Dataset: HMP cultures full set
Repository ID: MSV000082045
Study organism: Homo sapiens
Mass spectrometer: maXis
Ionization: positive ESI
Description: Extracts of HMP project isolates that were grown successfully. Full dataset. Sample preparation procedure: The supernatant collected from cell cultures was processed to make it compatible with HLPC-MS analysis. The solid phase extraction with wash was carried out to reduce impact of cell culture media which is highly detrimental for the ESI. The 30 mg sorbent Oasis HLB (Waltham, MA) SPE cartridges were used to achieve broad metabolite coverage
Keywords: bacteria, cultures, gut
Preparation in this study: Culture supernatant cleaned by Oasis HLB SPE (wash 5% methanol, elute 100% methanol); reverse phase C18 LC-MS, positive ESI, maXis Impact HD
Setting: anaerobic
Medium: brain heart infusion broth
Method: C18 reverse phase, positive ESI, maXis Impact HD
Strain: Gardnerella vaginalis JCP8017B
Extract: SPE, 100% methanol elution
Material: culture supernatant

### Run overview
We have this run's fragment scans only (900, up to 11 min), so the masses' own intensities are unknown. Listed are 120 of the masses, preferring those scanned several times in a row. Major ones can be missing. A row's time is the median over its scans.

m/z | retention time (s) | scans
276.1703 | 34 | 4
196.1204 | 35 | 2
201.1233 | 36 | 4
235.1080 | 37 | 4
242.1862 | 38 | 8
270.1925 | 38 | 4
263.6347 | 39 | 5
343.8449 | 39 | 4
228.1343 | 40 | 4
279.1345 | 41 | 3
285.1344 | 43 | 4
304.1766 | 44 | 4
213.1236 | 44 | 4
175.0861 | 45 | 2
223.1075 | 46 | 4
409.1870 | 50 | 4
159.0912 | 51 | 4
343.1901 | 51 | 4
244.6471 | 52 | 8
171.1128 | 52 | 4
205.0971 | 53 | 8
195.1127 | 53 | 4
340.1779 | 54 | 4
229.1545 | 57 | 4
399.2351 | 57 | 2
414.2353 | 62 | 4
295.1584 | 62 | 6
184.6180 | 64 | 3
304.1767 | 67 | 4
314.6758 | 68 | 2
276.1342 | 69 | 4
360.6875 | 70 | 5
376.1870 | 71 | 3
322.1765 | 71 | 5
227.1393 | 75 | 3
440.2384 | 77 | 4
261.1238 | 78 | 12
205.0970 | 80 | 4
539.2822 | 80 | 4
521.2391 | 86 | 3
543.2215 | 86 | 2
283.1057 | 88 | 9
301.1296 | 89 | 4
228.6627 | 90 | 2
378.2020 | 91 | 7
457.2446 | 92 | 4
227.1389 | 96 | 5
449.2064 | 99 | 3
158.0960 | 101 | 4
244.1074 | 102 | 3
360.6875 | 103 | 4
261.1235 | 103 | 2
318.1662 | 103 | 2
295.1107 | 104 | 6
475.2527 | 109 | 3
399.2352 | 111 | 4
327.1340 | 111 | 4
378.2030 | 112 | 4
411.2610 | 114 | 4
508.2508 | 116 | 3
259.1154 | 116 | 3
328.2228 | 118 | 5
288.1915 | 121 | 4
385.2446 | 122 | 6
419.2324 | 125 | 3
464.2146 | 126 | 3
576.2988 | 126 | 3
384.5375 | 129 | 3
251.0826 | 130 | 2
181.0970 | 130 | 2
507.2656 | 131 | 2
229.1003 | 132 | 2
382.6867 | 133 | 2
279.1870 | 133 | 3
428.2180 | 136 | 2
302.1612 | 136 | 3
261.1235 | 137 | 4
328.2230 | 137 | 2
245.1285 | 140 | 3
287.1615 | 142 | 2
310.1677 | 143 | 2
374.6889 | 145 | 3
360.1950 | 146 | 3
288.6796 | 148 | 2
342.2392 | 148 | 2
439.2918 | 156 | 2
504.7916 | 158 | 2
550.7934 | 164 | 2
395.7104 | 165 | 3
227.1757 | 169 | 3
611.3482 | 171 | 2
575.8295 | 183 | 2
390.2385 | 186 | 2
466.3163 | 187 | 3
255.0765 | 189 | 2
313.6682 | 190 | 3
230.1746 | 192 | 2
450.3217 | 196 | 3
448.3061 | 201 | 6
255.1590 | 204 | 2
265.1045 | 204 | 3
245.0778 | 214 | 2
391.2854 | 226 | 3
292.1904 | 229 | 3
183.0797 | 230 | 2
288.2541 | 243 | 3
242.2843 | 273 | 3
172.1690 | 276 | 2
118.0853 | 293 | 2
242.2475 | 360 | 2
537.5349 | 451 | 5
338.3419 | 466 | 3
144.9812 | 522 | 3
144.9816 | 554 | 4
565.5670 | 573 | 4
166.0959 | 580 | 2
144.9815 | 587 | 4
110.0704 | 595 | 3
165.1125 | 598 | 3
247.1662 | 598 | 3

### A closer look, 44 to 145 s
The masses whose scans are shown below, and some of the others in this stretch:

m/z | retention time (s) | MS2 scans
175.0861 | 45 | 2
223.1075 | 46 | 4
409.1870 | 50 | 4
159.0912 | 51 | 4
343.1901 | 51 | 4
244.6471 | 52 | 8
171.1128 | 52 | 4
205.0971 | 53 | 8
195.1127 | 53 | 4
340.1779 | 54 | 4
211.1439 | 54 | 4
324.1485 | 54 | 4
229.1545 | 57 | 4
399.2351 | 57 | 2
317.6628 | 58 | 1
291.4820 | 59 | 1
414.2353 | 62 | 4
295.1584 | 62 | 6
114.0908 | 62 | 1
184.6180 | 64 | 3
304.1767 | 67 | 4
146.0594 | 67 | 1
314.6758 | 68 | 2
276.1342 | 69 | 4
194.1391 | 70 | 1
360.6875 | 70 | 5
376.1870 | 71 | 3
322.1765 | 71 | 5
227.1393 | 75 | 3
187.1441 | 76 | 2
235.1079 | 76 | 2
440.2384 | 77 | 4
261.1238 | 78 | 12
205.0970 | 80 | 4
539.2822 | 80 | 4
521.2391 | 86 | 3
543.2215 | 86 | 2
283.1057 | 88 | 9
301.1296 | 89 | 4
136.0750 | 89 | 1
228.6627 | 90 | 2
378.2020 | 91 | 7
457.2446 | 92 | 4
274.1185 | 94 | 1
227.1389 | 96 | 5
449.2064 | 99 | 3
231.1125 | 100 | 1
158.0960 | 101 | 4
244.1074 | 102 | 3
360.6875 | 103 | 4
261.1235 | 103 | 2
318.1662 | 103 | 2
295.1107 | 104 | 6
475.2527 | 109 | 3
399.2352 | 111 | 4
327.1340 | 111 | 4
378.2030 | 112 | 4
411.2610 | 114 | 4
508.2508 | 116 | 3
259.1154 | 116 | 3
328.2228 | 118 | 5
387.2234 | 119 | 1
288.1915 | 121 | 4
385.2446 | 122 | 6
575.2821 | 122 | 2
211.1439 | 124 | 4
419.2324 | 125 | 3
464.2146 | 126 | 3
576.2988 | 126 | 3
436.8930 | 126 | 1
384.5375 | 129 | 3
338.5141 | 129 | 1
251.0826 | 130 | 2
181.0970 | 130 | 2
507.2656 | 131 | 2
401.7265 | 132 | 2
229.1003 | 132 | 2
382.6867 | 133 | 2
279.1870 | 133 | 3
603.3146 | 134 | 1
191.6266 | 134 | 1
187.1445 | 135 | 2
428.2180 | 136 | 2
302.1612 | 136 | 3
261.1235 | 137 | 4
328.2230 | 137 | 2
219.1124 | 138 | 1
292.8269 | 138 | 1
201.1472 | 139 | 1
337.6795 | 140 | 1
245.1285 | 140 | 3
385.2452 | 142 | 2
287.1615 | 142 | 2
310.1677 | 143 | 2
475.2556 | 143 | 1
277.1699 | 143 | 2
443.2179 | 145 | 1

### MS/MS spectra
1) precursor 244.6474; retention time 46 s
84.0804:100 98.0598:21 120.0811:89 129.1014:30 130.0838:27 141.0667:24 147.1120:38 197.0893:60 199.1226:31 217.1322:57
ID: No confident formula. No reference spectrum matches.

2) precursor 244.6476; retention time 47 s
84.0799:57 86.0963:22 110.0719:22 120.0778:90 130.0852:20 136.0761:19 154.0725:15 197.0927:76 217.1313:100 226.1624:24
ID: No confident formula. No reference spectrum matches.

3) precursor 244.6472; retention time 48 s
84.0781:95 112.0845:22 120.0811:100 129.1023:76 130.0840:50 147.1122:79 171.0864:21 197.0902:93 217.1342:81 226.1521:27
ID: No confident formula. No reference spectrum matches.

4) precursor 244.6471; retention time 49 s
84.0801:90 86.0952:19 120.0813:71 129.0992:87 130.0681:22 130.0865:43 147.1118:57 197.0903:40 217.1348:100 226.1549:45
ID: No confident formula. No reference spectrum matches.

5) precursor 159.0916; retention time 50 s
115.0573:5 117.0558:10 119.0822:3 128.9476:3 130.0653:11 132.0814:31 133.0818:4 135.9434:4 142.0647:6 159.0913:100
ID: Ion formula C10H11N2+; adduct and structure open. This scan alone may not settle the call.
Peak formulas, by exact mass:
  159.0913 C10H11N2+ precursor
  142.0647 C10H8N+ (NH3 lost)
  132.0814 C9H10N+ (HCN lost)
  130.0653 C9H8N+ (CH3N lost)
  117.0558 C8H7N+•
Chance of each structure:
  1,2,3,4-tetrahydropyrrolo[2,3-b]indole, c1ccc2c3c([nH]c2c1)NCC3 as [M+H]+, p=17%
  2-amino-1-(1H-indol-3-yl)ethanol, NCC(O)c1c[nH]c2ccccc12 as [M+H-H2O]+, p=3%
  other, p=80%

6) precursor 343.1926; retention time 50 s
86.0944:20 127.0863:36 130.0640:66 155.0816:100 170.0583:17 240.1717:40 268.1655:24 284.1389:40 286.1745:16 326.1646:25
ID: Losses from the precursor: NH3 to 326.1646. No confident formula. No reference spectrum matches.

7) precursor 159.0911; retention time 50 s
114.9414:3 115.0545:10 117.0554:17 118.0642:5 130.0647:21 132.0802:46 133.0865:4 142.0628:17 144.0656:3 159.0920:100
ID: Likely formula C10H10N2 ([M+H]+, ion C10H11N2+). This scan alone may not settle the call.
Peak formulas, by exact mass:
  159.0920 C10H11N2+ precursor
  132.0802 C9H10N+ (HCN lost)
  130.0647 C9H8N+ (CH3N lost)
  118.0642 C8H8N+ (C2H3N lost)
  115.0545 C9H7+ (CH4N2 lost)

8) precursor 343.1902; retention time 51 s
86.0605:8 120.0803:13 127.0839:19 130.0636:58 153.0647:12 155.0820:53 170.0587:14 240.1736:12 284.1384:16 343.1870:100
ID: By mass alone: 86.0605 C4H8NO+. No confident formula. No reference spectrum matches.

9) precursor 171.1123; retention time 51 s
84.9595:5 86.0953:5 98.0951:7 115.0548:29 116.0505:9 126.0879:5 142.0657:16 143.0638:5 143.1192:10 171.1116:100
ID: Ion formula C8H15N2O2+; adduct and structure open. This scan alone may not settle the call.

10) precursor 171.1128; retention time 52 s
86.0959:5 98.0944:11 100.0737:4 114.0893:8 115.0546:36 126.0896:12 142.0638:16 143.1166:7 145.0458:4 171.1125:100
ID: Ion formula C8H15N2O2+; adduct and structure open. This scan alone may not settle the call.

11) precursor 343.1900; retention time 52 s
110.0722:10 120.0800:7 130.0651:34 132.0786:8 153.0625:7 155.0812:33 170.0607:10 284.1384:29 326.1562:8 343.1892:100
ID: Best ion formula, uncertain: C17H23N6O2+. This scan alone may not settle the call.
Peak formulas, by exact mass:
  343.1892 C17H23N6O2+ precursor
  284.1384 C16H18N3O2+ (CH5N3 lost)
  155.0812 C7H11N2O2+
  130.0651 C9H8N+
Chance of each structure for C17H22N6O2 [M+H]+:
  NC(N)=NCCCC1NC(=O)C(Cc2c[nH]c3ccccc23)NC1=O, p=33%
  other, p=67%

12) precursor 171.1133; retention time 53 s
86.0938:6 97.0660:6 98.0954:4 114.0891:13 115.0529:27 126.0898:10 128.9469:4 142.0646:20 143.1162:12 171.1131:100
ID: Ion formula C8H15N2O2+; adduct and structure open. This scan alone may not settle the call.

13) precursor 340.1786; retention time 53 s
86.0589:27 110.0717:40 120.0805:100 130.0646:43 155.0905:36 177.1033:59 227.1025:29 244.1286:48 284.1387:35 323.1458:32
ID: [M+H]+ of C18H21N5O2; best candidate, uncertain: Alogliptin, Cn1c(=O)cc(N2CCCC(N)C2)n(Cc2ccccc2C#N)c1=O. This scan alone may not settle the call.
Peak formulas, by exact mass:
  284.1387 C16H18N3O2+ (C2H4N2 lost)
  130.0646 C9H8N+
  110.0717 C5H8N3+
  86.0589 C4H8NO+
Chance of each structure for C18H21N5O2 [M+H]+:
  Alogliptin, Cn1c(=O)cc(N2CCCC(N)C2)n(Cc2ccccc2C#N)c1=O, p=51%
  other, p=49%

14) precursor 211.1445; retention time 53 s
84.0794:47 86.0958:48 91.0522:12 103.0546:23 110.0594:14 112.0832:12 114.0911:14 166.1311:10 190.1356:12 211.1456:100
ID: By mass alone: 103.0546 C8H7+, 86.0958 C5H12N+, 84.0794 C5H10N+. Often a marker: 86.0958 (leucine or isoleucine immonium), 84.0794 (lysine or pipecolate immonium); isomers are possible. Tentative formulas, best first: C11H19N2O2+ 0.25. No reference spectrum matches.

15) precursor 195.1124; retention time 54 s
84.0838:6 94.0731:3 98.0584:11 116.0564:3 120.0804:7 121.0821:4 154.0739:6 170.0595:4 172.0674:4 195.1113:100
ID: Best ion formula, uncertain: C10H15N2O2+.

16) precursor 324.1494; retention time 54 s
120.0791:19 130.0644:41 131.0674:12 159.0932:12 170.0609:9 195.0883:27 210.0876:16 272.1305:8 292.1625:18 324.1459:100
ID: By mass alone: 130.0644 C9H8N+. Often a marker: 130.0644 (indole methylene); isomers are possible. No confident formula. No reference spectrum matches.

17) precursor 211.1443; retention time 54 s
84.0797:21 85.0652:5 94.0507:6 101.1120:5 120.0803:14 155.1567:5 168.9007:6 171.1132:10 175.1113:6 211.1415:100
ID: Likely formula C11H18N2O2 ([M+H]+, ion C11H19N2O2+).

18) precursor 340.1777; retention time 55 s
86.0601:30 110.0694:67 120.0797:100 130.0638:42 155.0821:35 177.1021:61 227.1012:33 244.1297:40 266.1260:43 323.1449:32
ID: [M+H]+ of C18H21N5O2; best candidate, uncertain: Alogliptin, Cn1c(=O)cc(N2CCCC(N)C2)n(Cc2ccccc2C#N)c1=O. This scan alone may not settle the call.
Peak formulas, by exact mass:
  266.1260 C16H16N3O+ (C2H6N2O lost)
  244.1297 C13H16N4O+•
  177.1021 C10H13N2O+
  130.0638 C9H8N+
  86.0601 C4H8NO+
Chance of each structure for C18H21N5O2 [M+H]+:
  Alogliptin, Cn1c(=O)cc(N2CCCC(N)C2)n(Cc2ccccc2C#N)c1=O, p=53%
  other, p=47%

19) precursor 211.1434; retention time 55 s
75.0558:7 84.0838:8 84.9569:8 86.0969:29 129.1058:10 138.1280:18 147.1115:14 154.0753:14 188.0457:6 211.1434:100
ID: Likely formula C11H18N2O2 ([M+H]+, ion C11H19N2O2+).

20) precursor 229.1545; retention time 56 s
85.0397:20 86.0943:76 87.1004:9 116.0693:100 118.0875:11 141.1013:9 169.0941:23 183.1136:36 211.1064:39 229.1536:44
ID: Ion formula C11H21N2O3+; adduct and structure open. This scan alone may not settle the call.

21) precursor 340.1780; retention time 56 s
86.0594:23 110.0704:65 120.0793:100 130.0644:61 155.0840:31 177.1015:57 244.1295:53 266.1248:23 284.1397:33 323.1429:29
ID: [M+H]+ of C18H21N5O2; best candidate, uncertain: Alogliptin, Cn1c(=O)cc(N2CCCC(N)C2)n(Cc2ccccc2C#N)c1=O. This scan alone may not settle the call.
Peak formulas, by exact mass:
  284.1397 C16H18N3O2+ (C2H4N2 lost)
  244.1295 C13H16N4O+•
  177.1015 C10H13N2O+
  155.0840 C12H11+
  130.0644 C9H8N+
  110.0704 C5H8N3+
  86.0594 C4H8NO+
Chance of each structure for C18H21N5O2 [M+H]+:
  Alogliptin, Cn1c(=O)cc(N2CCCC(N)C2)n(Cc2ccccc2C#N)c1=O, p=51%
  other, p=49%

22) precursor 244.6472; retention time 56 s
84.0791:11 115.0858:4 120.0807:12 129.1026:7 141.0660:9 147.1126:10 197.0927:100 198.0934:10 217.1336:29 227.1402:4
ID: No confident formula. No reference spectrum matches.

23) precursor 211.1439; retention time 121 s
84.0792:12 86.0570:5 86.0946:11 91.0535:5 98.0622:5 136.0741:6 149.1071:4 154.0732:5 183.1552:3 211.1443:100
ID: Ion formula C11H19N2O2+; adduct and structure open.

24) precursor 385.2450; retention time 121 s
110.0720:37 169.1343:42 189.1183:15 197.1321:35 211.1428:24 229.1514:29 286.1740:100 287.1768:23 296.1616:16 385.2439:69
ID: Best ion formula, uncertain: C18H33N4O5+.
Peak formulas, by exact mass:
  385.2439 C18H33N4O5+ precursor
  286.1740 C13H24N3O4+ (C5H9NO lost)
  211.1428 C11H19N2O2+
  197.1321 C15H17+

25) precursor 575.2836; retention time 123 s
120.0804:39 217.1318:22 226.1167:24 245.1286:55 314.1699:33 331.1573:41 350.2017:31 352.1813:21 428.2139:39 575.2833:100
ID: [M+H]+ of C27H38N6O8; a weak lead is NC(=O)CCC(NC(=O)C1CCCN1C(=O)C1CCCN1C(=O)C(N)Cc1ccccc1)C(=O)NC(CO)C(=O)O or something close to it. Class: Polypeptides. This scan alone may not settle the call.
Peak formulas, by exact mass:
  575.2833 C27H39N6O8+ precursor
  350.2017 C13H28N5O6+
  314.1699 C14H24N3O5+
  245.1286 C14H17N2O2+
  226.1167 C10H16N3O3+
  217.1318 C13H17N2O+

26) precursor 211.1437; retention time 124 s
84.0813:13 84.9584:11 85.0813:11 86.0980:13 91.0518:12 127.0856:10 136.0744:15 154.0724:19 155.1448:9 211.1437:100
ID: Likely formula C11H18N2O2 ([M+H]+, ion C11H19N2O2+).

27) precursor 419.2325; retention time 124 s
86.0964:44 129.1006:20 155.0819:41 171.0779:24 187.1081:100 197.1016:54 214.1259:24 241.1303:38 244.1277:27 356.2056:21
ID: By mass alone: 86.0964 C5H12N+. Often a marker: 86.0964 (leucine or isoleucine immonium); isomers are possible. No confident formula. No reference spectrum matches.

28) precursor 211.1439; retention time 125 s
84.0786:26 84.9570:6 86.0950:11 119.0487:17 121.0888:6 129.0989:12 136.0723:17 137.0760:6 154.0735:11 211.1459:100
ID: By mass alone: 86.0950 C5H12N+. Often a marker: 86.0950 (leucine or isoleucine immonium); isomers are possible. No confident formula. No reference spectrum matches.

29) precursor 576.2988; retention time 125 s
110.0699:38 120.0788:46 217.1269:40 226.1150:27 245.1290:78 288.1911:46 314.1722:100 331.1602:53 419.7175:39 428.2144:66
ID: Best ion formula, uncertain: C28H42N5O8+. This scan alone may not settle the call.
Peak formulas, by exact mass:
  331.1602 C13H23N4O6+
  288.1911 C13H26N3O4+
  245.1290 C14H17N2O2+
  110.0699 C5H8N3+

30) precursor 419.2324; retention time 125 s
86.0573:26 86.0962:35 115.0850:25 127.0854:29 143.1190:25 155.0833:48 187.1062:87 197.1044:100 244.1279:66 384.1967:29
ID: By mass alone: 115.0850 C5H11N2O+, 86.0962 C5H12N+. Often a marker: 86.0962 (leucine or isoleucine immonium); isomers are possible. No confident formula. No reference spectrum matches.

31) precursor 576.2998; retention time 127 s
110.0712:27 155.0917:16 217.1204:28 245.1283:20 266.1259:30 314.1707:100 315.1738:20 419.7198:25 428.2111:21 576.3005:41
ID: Best ion formula, uncertain: C28H42N5O8+. This scan alone may not settle the call.
Peak formulas, by exact mass:
  576.3005 C28H42N5O8+ precursor
  428.2111 C18H30N5O7+
  314.1707 C14H24N3O5+
  266.1259 C16H16N3O+
  245.1283 C14H17N2O2+
  217.1204 C14H17O2+
  155.0917 C6H11N4O+
  110.0712 C5H8N3+

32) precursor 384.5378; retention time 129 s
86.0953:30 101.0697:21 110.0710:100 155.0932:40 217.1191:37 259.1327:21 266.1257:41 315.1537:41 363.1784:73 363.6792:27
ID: By mass alone: 101.0697 C4H9N2O+, 86.0953 C5H12N+. Often a marker: 86.0953 (leucine or isoleucine immonium); isomers are possible. No confident formula. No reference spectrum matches.

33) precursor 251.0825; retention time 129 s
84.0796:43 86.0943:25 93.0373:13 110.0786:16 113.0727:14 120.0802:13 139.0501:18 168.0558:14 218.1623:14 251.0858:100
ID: By mass alone: 84.0796 C5H10N+. Often a marker: 84.0796 (lysine or pipecolate immonium); isomers are possible. No confident formula. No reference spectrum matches.

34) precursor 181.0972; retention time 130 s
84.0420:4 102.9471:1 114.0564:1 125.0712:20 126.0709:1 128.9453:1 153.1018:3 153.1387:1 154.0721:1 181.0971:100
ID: Ion formula C9H13N2O2+; adduct and structure open. This scan alone may not settle the call.
Peak formulas, by exact mass:
  181.0971 C9H13N2O2+ precursor
  153.1018 C8H13N2O+ (CO lost)
  125.0712 C6H9N2O+ (C3H4O lost)

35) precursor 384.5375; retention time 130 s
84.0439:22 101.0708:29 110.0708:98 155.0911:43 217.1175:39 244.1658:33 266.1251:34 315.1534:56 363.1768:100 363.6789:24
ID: By mass alone: 101.0708 C4H9N2O+, 84.0439 C4H6NO+. Often a marker: 84.0439 (glutamate or glutamine fragment); isomers are possible. No confident formula. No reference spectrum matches.

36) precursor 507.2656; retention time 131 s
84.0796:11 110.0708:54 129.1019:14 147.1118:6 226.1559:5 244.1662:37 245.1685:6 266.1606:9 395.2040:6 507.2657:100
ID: By mass alone: 147.1118 C6H15N2O2+, 84.0796 C5H10N+. Often a marker: 84.0796 (lysine or pipecolate immonium); isomers are possible. No confident formula. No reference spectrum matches.

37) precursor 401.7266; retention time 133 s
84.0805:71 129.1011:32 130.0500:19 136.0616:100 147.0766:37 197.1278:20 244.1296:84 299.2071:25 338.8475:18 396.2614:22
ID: By mass alone: 130.0500 C5H8NO3+, 84.0805 C5H10N+. Often a marker: 84.0805 (lysine or pipecolate immonium); isomers are possible. No confident formula. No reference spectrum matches.

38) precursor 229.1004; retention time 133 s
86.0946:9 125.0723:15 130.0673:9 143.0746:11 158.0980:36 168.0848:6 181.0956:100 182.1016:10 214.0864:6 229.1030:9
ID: [M+H]+ of C10H16N2O2S; a weak lead is cyclo(methionylpropyl), CSCCC1NC(=O)C2CCCN2C1=O or something close to it. Class: Carboxylic acids and derivatives.
Peak formulas, by exact mass:
  181.0956 C9H13N2O2+ (CH4S lost)
  158.0980 C8H16NS+ (C2HNO2 lost)
  130.0673 C6H12NS+ (C4H5NO2 lost)

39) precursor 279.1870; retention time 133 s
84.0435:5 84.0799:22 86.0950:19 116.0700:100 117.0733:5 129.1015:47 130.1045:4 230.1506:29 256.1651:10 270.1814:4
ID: Best ion formula, uncertain: C19H23N2+. This scan alone may not settle the call. Much of the strong signal is not assigned to this ion.

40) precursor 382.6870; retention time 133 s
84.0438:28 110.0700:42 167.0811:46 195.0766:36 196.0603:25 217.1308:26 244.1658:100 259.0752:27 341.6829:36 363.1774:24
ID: By mass alone: 84.0438 C4H6NO+. Often a marker: 84.0438 (glutamate or glutamine fragment); isomers are possible. No confident formula. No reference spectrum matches.

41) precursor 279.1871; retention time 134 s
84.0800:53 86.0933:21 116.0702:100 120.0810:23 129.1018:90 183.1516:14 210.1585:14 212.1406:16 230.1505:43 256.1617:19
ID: Best ion formula, uncertain: C19H23N2+. This scan alone may not settle the call. Much of the strong signal is not assigned to this ion.

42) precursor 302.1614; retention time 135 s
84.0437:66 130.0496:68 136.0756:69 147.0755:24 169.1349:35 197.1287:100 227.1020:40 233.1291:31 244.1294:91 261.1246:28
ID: By mass alone: 130.0496 C5H8NO3+, 84.0437 C4H6NO+. Often a marker: 84.0437 (glutamate or glutamine fragment); isomers are possible. No confident formula. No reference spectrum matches.

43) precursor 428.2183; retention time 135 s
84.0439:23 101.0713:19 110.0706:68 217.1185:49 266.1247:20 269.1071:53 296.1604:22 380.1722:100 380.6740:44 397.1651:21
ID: By mass alone: 101.0713 C4H9N2O+, 84.0439 C4H6NO+. Often a marker: 84.0439 (glutamate or glutamine fragment); isomers are possible. No confident formula. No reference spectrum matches.

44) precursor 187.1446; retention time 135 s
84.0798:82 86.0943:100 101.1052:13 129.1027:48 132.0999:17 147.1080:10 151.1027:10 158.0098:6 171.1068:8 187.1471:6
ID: Ion formula C9H19N2O2+; adduct and structure open. This scan alone may not settle the call. Much of the strong signal is not assigned to this ion.

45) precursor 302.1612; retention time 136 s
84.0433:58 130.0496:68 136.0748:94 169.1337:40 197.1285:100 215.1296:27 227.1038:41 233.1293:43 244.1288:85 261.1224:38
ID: By mass alone: 169.1337 C9H17N2O+, 130.0496 C5H8NO3+. No confident formula. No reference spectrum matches.

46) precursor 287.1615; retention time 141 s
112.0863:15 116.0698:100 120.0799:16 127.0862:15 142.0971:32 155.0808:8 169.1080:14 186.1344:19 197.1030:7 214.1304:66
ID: By mass alone: 116.0698 C5H10NO2+. No confident formula. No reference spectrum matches.

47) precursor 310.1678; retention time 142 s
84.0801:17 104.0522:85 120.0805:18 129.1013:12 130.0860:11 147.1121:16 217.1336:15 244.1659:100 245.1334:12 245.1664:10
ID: By mass alone: 84.0801 C5H10N+. Often a marker: 84.0801 (lysine or pipecolate immonium); isomers are possible. Tentative formulas, best first: C13H28NO5S+ 0.16. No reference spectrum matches.

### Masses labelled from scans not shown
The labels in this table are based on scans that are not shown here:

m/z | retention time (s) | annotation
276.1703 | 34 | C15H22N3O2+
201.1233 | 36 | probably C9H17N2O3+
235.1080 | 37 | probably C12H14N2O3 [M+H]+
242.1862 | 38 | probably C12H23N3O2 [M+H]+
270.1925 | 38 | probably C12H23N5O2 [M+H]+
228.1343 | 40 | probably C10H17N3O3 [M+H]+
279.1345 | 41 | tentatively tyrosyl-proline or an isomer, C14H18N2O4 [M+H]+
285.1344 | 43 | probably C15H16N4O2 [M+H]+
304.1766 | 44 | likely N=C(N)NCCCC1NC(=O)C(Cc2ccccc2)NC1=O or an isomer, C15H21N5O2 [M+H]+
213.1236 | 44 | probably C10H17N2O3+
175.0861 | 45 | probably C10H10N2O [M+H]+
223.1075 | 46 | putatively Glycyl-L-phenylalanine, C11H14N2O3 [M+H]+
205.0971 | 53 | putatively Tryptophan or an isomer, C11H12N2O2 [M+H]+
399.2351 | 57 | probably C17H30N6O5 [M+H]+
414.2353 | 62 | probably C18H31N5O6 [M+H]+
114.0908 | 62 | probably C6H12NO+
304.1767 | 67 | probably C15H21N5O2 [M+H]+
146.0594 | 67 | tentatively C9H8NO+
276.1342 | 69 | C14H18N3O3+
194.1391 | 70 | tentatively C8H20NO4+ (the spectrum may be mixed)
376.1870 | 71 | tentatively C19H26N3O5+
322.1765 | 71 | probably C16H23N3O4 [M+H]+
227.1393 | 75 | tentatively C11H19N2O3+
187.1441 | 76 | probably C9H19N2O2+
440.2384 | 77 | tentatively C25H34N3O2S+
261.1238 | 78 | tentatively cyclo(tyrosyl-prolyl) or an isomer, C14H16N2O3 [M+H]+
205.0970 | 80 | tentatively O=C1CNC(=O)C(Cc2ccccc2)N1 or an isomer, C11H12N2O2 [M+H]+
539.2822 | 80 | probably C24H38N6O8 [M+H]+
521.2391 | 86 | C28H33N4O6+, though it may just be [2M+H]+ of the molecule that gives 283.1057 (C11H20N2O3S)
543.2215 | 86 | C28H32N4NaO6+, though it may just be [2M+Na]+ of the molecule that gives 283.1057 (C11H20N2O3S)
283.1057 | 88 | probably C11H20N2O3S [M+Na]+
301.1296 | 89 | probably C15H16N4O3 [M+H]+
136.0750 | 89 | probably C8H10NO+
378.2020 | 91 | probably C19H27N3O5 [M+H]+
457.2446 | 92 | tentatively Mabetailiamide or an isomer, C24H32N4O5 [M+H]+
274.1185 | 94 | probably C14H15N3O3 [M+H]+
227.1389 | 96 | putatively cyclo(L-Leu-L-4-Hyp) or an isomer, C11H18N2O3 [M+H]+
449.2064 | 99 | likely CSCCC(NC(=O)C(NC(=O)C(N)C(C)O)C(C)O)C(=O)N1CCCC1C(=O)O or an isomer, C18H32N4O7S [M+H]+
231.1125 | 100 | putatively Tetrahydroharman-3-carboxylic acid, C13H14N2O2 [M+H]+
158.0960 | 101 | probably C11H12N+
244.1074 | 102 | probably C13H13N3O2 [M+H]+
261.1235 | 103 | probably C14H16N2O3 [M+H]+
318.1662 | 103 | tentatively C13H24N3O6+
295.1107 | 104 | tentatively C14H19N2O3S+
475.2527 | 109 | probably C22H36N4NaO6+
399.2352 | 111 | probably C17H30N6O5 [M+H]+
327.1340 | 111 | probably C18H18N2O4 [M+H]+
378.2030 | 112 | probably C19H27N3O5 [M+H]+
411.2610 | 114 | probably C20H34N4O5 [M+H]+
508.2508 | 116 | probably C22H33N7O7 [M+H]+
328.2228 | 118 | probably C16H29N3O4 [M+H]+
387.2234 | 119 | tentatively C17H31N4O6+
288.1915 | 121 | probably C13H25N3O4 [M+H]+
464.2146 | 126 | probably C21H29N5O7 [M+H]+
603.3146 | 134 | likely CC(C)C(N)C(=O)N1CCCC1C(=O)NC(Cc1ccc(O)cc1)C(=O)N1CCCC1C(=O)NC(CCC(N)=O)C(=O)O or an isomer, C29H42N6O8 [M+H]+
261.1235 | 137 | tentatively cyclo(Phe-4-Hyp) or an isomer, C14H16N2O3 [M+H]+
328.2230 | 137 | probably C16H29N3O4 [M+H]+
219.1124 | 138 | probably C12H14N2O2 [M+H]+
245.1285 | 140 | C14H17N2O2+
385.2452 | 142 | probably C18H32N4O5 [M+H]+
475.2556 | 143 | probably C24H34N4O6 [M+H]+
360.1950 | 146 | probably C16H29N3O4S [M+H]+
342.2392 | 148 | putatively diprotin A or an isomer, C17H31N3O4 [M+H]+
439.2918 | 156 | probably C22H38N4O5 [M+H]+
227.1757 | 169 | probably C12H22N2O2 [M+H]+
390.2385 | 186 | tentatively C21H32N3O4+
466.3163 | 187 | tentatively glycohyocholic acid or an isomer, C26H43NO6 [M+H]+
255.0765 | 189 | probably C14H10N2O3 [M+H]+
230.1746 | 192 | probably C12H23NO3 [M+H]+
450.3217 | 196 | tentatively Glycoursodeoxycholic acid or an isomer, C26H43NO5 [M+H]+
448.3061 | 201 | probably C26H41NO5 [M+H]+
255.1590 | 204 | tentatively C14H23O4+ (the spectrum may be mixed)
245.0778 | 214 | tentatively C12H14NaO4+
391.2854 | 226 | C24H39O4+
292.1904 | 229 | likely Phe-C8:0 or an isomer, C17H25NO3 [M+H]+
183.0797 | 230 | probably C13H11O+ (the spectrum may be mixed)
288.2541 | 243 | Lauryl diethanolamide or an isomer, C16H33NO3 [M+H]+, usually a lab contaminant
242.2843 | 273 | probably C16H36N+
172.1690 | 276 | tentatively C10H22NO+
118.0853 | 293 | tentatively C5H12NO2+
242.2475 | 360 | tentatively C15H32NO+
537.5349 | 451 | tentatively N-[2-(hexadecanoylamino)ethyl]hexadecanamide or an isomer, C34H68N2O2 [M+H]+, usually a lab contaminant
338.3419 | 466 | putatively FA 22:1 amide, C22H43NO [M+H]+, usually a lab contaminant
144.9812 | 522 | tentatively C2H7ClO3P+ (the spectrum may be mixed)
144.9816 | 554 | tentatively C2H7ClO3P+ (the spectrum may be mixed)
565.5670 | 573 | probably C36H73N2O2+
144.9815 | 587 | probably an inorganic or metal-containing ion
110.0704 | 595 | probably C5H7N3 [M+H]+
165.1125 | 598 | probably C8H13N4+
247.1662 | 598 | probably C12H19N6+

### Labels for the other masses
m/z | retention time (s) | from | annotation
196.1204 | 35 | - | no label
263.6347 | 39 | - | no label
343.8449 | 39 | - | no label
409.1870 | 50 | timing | probably [2M+H]+ of the molecule that gives 205.0971 (putatively Tryptophan or an isomer)
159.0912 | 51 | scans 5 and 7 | probably C10H10N2 [M+H]+
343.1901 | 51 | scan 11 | tentatively C17H23N6O2+
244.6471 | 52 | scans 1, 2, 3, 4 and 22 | no label
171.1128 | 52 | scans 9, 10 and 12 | probably C8H15N2O2+
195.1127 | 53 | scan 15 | tentatively C10H15N2O2+
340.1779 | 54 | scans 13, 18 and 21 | tentatively Alogliptin, C18H21N5O2 [M+H]+
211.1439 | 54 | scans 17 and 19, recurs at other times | probably C11H18N2O2 [M+H]+ (perhaps background, or a peak's tail)
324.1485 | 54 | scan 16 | no label
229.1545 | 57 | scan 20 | probably C11H21N2O3+
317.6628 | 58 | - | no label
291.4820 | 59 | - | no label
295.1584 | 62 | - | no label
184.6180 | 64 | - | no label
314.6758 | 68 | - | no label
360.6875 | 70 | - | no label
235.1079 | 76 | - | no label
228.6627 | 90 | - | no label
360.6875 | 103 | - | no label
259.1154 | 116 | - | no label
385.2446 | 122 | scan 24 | tentatively C18H33N4O5+
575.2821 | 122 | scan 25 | tentatively NC(=O)CCC(NC(=O)C1CCCN1C(=O)C1CCCN1C(=O)C(N)Cc1ccccc1)C(=O)NC(CO)C(=O)O or an isomer, C27H38N6O8 [M+H]+
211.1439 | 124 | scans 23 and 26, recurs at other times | probably C11H18N2O2 [M+H]+ (perhaps background, or a peak's tail)
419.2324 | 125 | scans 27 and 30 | no label
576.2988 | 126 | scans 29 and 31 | tentatively C28H42N5O8+
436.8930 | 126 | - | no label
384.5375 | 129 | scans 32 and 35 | no label
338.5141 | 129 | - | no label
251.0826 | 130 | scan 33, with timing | probably [M+Na]+ of the molecule that gives 229.1003 (tentatively cyclo(methionylpropyl) or an isomer)
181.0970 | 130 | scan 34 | probably C9H13N2O2+
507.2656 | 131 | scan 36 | no label
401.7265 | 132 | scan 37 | no label
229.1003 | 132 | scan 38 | tentatively cyclo(methionylpropyl) or an isomer, C10H16N2O2S [M+H]+
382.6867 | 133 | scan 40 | no label
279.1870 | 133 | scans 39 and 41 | tentatively C19H23N2+ (the spectrum may be mixed)
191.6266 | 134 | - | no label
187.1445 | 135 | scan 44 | probably C9H19N2O2+ (the spectrum may be mixed)
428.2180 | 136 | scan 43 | no label
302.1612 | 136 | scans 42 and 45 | no label
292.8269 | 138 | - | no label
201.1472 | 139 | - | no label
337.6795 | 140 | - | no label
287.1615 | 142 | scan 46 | no label
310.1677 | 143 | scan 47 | no label
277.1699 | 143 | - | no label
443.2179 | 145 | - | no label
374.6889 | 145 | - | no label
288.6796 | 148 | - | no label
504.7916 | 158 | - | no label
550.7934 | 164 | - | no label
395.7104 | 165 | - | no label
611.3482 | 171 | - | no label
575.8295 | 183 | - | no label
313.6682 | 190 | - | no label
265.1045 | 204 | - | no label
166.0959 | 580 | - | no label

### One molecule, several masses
- At 53 s, 2 masses probably come from one molecule, putatively Tryptophan or an isomer (C11H12N2O2): 205.0971 [M+H]+ and 409.1870 [2M+H]+.
- At 132 s, 2 masses probably come from one molecule, tentatively cyclo(methionylpropyl) or an isomer (C10H16N2O2S): 229.1003 [M+H]+ and 251.0826 [M+Na]+.